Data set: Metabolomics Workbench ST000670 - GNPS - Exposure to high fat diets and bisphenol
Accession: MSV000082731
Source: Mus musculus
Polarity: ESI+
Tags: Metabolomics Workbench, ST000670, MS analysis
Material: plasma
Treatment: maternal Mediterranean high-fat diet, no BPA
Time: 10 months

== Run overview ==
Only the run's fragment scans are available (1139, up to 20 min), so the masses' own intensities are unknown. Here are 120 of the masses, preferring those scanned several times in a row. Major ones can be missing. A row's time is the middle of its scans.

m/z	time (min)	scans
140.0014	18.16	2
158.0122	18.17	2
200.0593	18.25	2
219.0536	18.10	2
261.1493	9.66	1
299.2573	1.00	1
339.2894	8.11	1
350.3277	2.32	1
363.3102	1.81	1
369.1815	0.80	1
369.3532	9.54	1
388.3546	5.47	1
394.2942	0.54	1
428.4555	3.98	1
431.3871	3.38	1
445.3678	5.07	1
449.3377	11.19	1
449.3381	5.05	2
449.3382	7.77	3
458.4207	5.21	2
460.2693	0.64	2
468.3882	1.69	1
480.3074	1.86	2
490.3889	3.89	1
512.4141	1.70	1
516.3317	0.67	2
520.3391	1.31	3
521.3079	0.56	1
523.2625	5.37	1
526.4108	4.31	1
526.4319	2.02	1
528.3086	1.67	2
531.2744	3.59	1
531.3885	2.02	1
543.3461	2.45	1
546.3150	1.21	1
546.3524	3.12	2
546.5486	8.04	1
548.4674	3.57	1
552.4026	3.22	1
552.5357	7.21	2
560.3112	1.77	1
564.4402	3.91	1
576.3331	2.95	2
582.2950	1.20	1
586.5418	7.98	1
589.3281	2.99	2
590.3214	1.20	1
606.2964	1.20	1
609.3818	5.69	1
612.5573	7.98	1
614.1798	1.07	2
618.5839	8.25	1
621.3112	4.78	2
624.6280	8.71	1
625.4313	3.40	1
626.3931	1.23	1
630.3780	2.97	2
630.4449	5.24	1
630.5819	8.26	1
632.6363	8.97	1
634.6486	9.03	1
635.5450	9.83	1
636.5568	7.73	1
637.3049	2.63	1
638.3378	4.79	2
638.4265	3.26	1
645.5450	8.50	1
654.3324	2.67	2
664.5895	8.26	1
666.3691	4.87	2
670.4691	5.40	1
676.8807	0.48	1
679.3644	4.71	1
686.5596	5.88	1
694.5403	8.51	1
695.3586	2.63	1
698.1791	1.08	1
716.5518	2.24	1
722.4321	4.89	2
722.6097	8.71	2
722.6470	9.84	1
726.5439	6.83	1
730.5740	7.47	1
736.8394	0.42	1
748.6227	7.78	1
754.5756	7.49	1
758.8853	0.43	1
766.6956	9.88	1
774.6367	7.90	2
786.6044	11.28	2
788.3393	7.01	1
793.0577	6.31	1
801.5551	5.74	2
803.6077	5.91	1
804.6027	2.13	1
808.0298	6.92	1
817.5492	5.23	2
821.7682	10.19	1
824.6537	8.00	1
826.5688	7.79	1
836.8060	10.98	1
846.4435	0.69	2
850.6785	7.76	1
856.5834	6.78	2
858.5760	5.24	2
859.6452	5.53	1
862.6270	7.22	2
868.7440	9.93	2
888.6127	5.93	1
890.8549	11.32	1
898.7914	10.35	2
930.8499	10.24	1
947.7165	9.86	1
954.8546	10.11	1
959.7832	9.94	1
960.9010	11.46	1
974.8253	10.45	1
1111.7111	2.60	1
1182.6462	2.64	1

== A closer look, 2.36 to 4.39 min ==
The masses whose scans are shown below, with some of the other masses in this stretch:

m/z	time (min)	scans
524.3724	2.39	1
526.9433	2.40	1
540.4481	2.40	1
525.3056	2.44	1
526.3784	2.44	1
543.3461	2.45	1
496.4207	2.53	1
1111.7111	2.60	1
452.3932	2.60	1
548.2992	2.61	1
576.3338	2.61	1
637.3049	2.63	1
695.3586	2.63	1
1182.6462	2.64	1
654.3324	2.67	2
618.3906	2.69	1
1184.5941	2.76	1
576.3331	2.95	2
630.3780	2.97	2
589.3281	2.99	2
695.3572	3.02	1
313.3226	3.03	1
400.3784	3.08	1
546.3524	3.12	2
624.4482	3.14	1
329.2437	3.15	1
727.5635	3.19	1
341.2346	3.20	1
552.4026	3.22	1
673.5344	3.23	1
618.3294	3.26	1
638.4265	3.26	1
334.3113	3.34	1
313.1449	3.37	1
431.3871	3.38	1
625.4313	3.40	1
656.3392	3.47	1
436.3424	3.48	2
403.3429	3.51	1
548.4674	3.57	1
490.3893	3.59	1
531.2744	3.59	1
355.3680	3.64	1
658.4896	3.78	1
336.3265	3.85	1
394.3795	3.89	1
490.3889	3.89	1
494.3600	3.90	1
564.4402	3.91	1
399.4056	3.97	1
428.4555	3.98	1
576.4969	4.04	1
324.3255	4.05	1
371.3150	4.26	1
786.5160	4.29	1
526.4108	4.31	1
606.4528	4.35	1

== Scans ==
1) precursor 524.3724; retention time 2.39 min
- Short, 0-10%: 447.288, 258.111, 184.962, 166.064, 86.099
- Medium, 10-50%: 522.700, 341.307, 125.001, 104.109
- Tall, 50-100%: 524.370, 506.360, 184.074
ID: C26H54NO7P, [M+H]+: LPC 18:0 or an isomer (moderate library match). The spectrum gives chain length, not branching or attachment site.
Fragment ions: m/z 524.370 C26H55NO7P+ (precursor); m/z 506.360 C26H53NO6P+; m/z 341.307 C21H41O3+; m/z 184.074 C5H15NO4P+; m/z 125.001 C2H6O4P+; m/z 104.109 C5H14NO+

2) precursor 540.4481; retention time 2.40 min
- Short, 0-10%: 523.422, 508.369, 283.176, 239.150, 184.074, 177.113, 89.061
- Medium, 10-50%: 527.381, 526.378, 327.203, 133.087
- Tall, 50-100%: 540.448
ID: Ion C28H62NO8+, likely [M+NH4]+ of C28H58O8; structure open. (p = 0.92).
Fragment ions: m/z 540.448 C28H62NO8+ (precursor); m/z 523.422 C28H59O8+; m/z 327.203 C14H31O8+
Structure candidates for C28H58O8 [M+NH4]+, most likely first: CCCCCCCCCCCCCCOCCOCCOCCOCCOCCOCCOCCO 0.21; CCCCCCCCCCCCC(C)OCCOCCOCCOCCOCCOCCOCCO (in silico) 0.05; other 0.74

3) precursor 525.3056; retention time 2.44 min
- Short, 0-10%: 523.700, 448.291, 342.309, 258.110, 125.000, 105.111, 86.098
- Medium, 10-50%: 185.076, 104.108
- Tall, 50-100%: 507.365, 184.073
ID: Low-mass fragments fit 104.108 C5H14NO+, 86.098 C5H12N+. Often a marker: 104.108 (choline); isomers are possible.

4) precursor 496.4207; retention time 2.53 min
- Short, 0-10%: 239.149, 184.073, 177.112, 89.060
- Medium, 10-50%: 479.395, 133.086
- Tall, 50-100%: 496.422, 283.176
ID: Ion C26H58NO7+, likely [M+NH4]+ of C26H54O7; structure open. (p = 0.99). Class: Organooxygen compounds.
Fragment ions: m/z 496.422 C26H58NO7+ (precursor); m/z 479.395 C26H55O7+; m/z 283.176 C12H27O7+

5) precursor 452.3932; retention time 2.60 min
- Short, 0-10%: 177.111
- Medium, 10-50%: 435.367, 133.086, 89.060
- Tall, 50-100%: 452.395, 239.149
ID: Ion C24H54NO6+, likely [M+NH4]+ of C24H50O6; structure open. (p = 0.98).
Fragment ions: m/z 452.395 C24H54NO6+ (precursor); m/z 435.367 C24H51O6+; m/z 239.149 C10H23O6+
Structure candidates for C24H50O6 [M+NH4]+, most likely first: CCCCCCCCCCCCCCOCCOCCOCCOCCOCCO 0.43; CCCCCCCCCCCCC(C)OCCOCCOCCOCCOCCO (in silico) 0.05; other 0.52

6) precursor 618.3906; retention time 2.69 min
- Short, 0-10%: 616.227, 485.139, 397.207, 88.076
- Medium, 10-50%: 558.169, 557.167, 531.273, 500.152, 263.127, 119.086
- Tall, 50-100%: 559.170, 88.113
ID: Low-mass fragments fit 119.086 C9H11+, 88.113 C5H14N+, 88.076 C4H10NO+.

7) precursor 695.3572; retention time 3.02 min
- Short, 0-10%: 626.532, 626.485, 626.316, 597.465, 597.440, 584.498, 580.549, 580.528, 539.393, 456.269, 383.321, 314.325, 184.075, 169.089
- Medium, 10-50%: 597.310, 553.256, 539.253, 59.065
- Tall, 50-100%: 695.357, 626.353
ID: Ion formula probably C35H57N2O8P2+. Another ion of the same compound would help confirm this. (p = 0.69).
Fragment ions: m/z 695.357 C35H57N2O8P2+ (precursor); m/z 553.256 C27H43N2O6P2+

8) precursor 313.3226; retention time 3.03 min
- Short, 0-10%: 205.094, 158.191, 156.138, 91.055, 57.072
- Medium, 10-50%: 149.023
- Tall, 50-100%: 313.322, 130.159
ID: Tentative formulas, best first: C19H41N2O+ 0.50. The first would be C19H40N2O as [M+H]+. Under C19H41N2O+: fragments: 158.191 C10H24N+, 156.138 C9H18NO+, 130.159 C8H20N+, 91.055 C7H7+.

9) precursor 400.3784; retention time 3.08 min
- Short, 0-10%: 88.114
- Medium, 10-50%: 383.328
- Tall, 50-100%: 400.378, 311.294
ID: Ion formula probably C24H50NO3+. This scan alone may not settle the call. (p = 0.89).
Fragment ions: m/z 400.378 C24H50NO3+ (precursor); m/z 311.294 C20H39O2+

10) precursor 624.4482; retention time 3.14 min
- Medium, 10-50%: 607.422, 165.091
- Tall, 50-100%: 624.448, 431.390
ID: Ion C35H62NO8+, likely [M+NH4]+ of C35H58O8; structure open. (p = 1.00).
Fragment ions: m/z 624.448 C35H62NO8+ (precursor); m/z 607.422 C35H59O8+; m/z 431.390 C29H51O2+; m/z 165.091 C10H13O2+
Structure candidates for C35H58O8 [M+NH4]+, most likely first: Cc1c(C)c2c(c(C)c1OC1OC(C(=O)O)C(O)C(O)C1O)CCC(C)(CCCC(C)CCCC(C)CCCC(C)C)O2 (in silico) 0.23; other 0.77

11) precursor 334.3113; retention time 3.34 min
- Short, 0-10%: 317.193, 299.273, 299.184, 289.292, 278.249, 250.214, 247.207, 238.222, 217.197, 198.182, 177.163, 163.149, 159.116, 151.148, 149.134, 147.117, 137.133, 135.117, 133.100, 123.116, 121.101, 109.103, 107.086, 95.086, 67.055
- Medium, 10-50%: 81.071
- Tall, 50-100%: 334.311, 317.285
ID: The ion is C22H40NO+. (p = 0.99).
Fragment ions: m/z 334.311 C22H40NO+ (precursor); m/z 317.285 C22H37O+; m/z 299.273 C22H35+; m/z 289.292 C21H37+; m/z 278.249 C18H32NO+; m/z 247.207 C17H27O+; m/z 217.197 C16H25+; m/z 177.163 C13H21+; m/z 163.149 C12H19+; m/z 159.116 C12H15+; m/z 151.148 C11H19+; m/z 149.134 C11H17+; m/z 147.117 C11H15+; m/z 137.133 C10H17+; m/z 135.117 C10H15+; m/z 133.100 C10H13+; m/z 123.116 C9H15+; m/z 121.101 C9H13+; m/z 107.086 C8H11+; m/z 95.086 C7H11+; m/z 81.071 C6H9+; m/z 67.055 C5H7+

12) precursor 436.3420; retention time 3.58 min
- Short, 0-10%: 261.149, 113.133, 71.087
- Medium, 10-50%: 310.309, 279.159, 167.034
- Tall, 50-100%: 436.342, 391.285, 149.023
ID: Ion C26H46NO4+, likely [M+NH4]+ of C26H42O4; structure open. (p = 0.94). Class: Benzene and substituted derivatives.
Fragment ions: m/z 436.342 C26H46NO4+ (precursor); m/z 391.285 C24H39O4+; m/z 310.309 C20H40NO+; m/z 279.159 C16H23O4+; m/z 167.034 C8H7O4+; m/z 149.023 C8H5O3+; m/z 71.087 C5H11+

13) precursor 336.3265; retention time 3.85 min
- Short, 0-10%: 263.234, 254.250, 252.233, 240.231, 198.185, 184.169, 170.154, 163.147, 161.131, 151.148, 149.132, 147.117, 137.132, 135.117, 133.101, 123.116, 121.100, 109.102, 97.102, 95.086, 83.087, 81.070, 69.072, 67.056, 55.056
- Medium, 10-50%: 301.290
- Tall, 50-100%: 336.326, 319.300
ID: The ion is C22H42NO+. (p = 0.99).
Fragment ions: m/z 336.326 C22H42NO+ (precursor); m/z 319.300 C22H39O+; m/z 301.290 C22H37+; m/z 254.250 C16H32NO+; m/z 240.231 C15H30NO+; m/z 163.147 C12H19+; m/z 161.131 C12H17+; m/z 149.132 C11H17+; m/z 147.117 C11H15+; m/z 137.132 C10H17+; m/z 135.117 C10H15+; m/z 133.101 C10H13+; m/z 123.116 C9H15+; m/z 121.100 C9H13+; m/z 109.102 C8H13+; m/z 97.102 C7H13+; m/z 95.086 C7H11+; m/z 83.087 C6H11+; m/z 81.070 C6H9+; m/z 67.056 C5H7+

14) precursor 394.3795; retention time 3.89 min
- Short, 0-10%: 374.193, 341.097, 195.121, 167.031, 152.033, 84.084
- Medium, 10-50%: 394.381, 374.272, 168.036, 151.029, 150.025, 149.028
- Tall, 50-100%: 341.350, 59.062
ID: Tentative formulas, best first: C24H48N3O+ 0.32. Low-mass fragments fit 59.062 C2H7N2+.

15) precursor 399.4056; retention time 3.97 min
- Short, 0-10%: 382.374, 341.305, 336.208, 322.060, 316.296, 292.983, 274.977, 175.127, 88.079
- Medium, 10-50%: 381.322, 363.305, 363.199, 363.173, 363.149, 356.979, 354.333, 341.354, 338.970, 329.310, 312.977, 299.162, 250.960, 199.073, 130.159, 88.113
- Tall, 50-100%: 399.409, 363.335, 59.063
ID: Low-mass fragments fit 130.159 C8H20N+, 88.113 C5H14N+.

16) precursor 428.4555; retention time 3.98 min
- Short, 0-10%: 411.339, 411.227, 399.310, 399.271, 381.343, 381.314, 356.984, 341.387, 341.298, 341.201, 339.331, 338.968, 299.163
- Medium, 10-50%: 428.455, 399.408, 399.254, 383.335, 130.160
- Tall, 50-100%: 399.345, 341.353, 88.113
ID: Low-mass fragments fit 130.160 C8H20N+, 88.113 C5H14N+.

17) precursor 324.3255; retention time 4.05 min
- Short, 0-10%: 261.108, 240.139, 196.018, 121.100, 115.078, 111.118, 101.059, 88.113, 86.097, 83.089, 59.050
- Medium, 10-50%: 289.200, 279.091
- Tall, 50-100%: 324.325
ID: Low-mass fragments fit 111.118 C8H15+, 88.113 C5H14N+, 86.097 C5H12N+, 59.050 C3H7O+. Often a marker: 86.097 (leucine or isoleucine immonium); isomers are possible.

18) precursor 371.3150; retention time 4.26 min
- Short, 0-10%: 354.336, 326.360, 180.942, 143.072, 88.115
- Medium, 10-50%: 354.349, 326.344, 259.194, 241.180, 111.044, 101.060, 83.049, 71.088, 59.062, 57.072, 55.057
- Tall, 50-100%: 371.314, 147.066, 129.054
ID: Ion C22H43O4+, likely [M+H]+ of C22H42O4; structure open. (p = 0.96).
Fragment ions: m/z 371.314 C22H43O4+ (precursor); m/z 259.194 C14H27O4+; m/z 241.180 C14H25O3+; m/z 147.066 C6H11O4+; m/z 129.054 C6H9O3+; m/z 111.044 C6H7O2+; m/z 101.060 C5H9O2+; m/z 83.049 C5H7O+

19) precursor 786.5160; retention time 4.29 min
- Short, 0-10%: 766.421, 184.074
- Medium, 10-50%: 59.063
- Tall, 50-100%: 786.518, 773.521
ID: Ion formula probably C46H68N5O6+. Another ion of the same compound would help confirm this.

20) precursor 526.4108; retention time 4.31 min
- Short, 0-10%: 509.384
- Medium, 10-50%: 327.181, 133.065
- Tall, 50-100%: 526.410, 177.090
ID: Tentative formulas, best first: C30H56NO6+ 0.63. Under C30H56NO6+: assigned ions: 327.181 C17H27O6+, 177.090 C11H13O2+, 133.065 C9H9O+.

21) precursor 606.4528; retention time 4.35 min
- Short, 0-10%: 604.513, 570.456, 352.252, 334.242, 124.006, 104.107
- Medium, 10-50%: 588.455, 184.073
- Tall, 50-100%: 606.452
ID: lysophosphatidylcholine; LPC 24:1; C32H64NO7P; [M+H]+.
Fragment ions: m/z 606.452 C32H65NO7P+ (precursor); m/z 184.073 C5H15NO4P+; m/z 104.107 C5H14NO+

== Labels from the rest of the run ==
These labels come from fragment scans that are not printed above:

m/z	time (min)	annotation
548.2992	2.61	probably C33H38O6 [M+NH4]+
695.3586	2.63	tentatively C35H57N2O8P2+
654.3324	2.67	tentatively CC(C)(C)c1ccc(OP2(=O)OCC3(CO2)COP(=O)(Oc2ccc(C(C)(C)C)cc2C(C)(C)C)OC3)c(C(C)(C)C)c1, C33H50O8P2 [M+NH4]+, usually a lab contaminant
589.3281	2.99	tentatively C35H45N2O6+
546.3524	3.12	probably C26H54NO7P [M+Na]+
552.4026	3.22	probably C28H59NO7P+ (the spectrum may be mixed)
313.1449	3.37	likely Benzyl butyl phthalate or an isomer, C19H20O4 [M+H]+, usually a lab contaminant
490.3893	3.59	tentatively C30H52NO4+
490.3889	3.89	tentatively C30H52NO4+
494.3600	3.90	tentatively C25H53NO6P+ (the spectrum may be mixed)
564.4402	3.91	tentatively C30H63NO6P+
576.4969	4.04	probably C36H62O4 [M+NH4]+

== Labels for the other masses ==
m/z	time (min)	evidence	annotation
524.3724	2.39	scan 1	tentatively LPC 18:0 or an isomer, C26H54NO7P [M+H]+
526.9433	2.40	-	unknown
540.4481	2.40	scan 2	probably C28H58O8 [M+NH4]+, in a PEG-type series, so probably a contaminant
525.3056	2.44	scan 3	unknown
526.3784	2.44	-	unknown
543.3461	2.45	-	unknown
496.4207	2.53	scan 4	probably C26H54O7 [M+NH4]+, in a PEG-type series, so probably a contaminant
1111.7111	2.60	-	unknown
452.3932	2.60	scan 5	probably C24H50O6 [M+NH4]+, in a PEG-type series, so probably a contaminant
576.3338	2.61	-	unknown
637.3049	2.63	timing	probably [M+H]+ of the molecule that gives 654.3324 (C33H50O8P2), usually a lab contaminant
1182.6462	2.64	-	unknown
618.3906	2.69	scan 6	unknown
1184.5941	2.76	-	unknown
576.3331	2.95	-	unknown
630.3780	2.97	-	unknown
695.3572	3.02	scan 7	tentatively C35H57N2O8P2+
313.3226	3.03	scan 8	unknown
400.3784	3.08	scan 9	tentatively C24H50NO3+
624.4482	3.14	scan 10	probably C35H58O8 [M+NH4]+
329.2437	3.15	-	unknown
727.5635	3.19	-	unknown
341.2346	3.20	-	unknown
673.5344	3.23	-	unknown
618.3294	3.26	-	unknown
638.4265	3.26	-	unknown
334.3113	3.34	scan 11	C22H40NO+
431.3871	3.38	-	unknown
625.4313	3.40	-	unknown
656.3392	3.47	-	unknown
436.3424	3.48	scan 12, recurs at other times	probably C26H42O4 [M+NH4]+ (perhaps background, or a peak's tail)
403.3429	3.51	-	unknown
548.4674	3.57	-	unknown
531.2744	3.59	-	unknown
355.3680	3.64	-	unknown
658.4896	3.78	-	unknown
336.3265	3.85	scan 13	C22H42NO+
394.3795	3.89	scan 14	unknown
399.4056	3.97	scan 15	unknown
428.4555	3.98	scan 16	unknown
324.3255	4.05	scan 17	unknown
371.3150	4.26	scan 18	probably C22H42O4 [M+H]+
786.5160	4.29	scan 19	tentatively C46H68N5O6+
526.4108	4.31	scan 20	unknown
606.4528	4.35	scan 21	LPC 24:1, C32H64NO7P [M+H]+

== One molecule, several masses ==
- At 2.67 min, 2 masses probably come from one molecule, tentatively CC(C)(C)c1ccc(OP2(=O)OCC3(CO2)COP(=O)(Oc2ccc(C(C)(C)C)cc2C(C)(C)C)OC3)c(C(C)(C)C)c1 (C33H50O8P2), usually a lab contaminant: 654.3324 [M+NH4]+ and 637.3049 [M+H]+.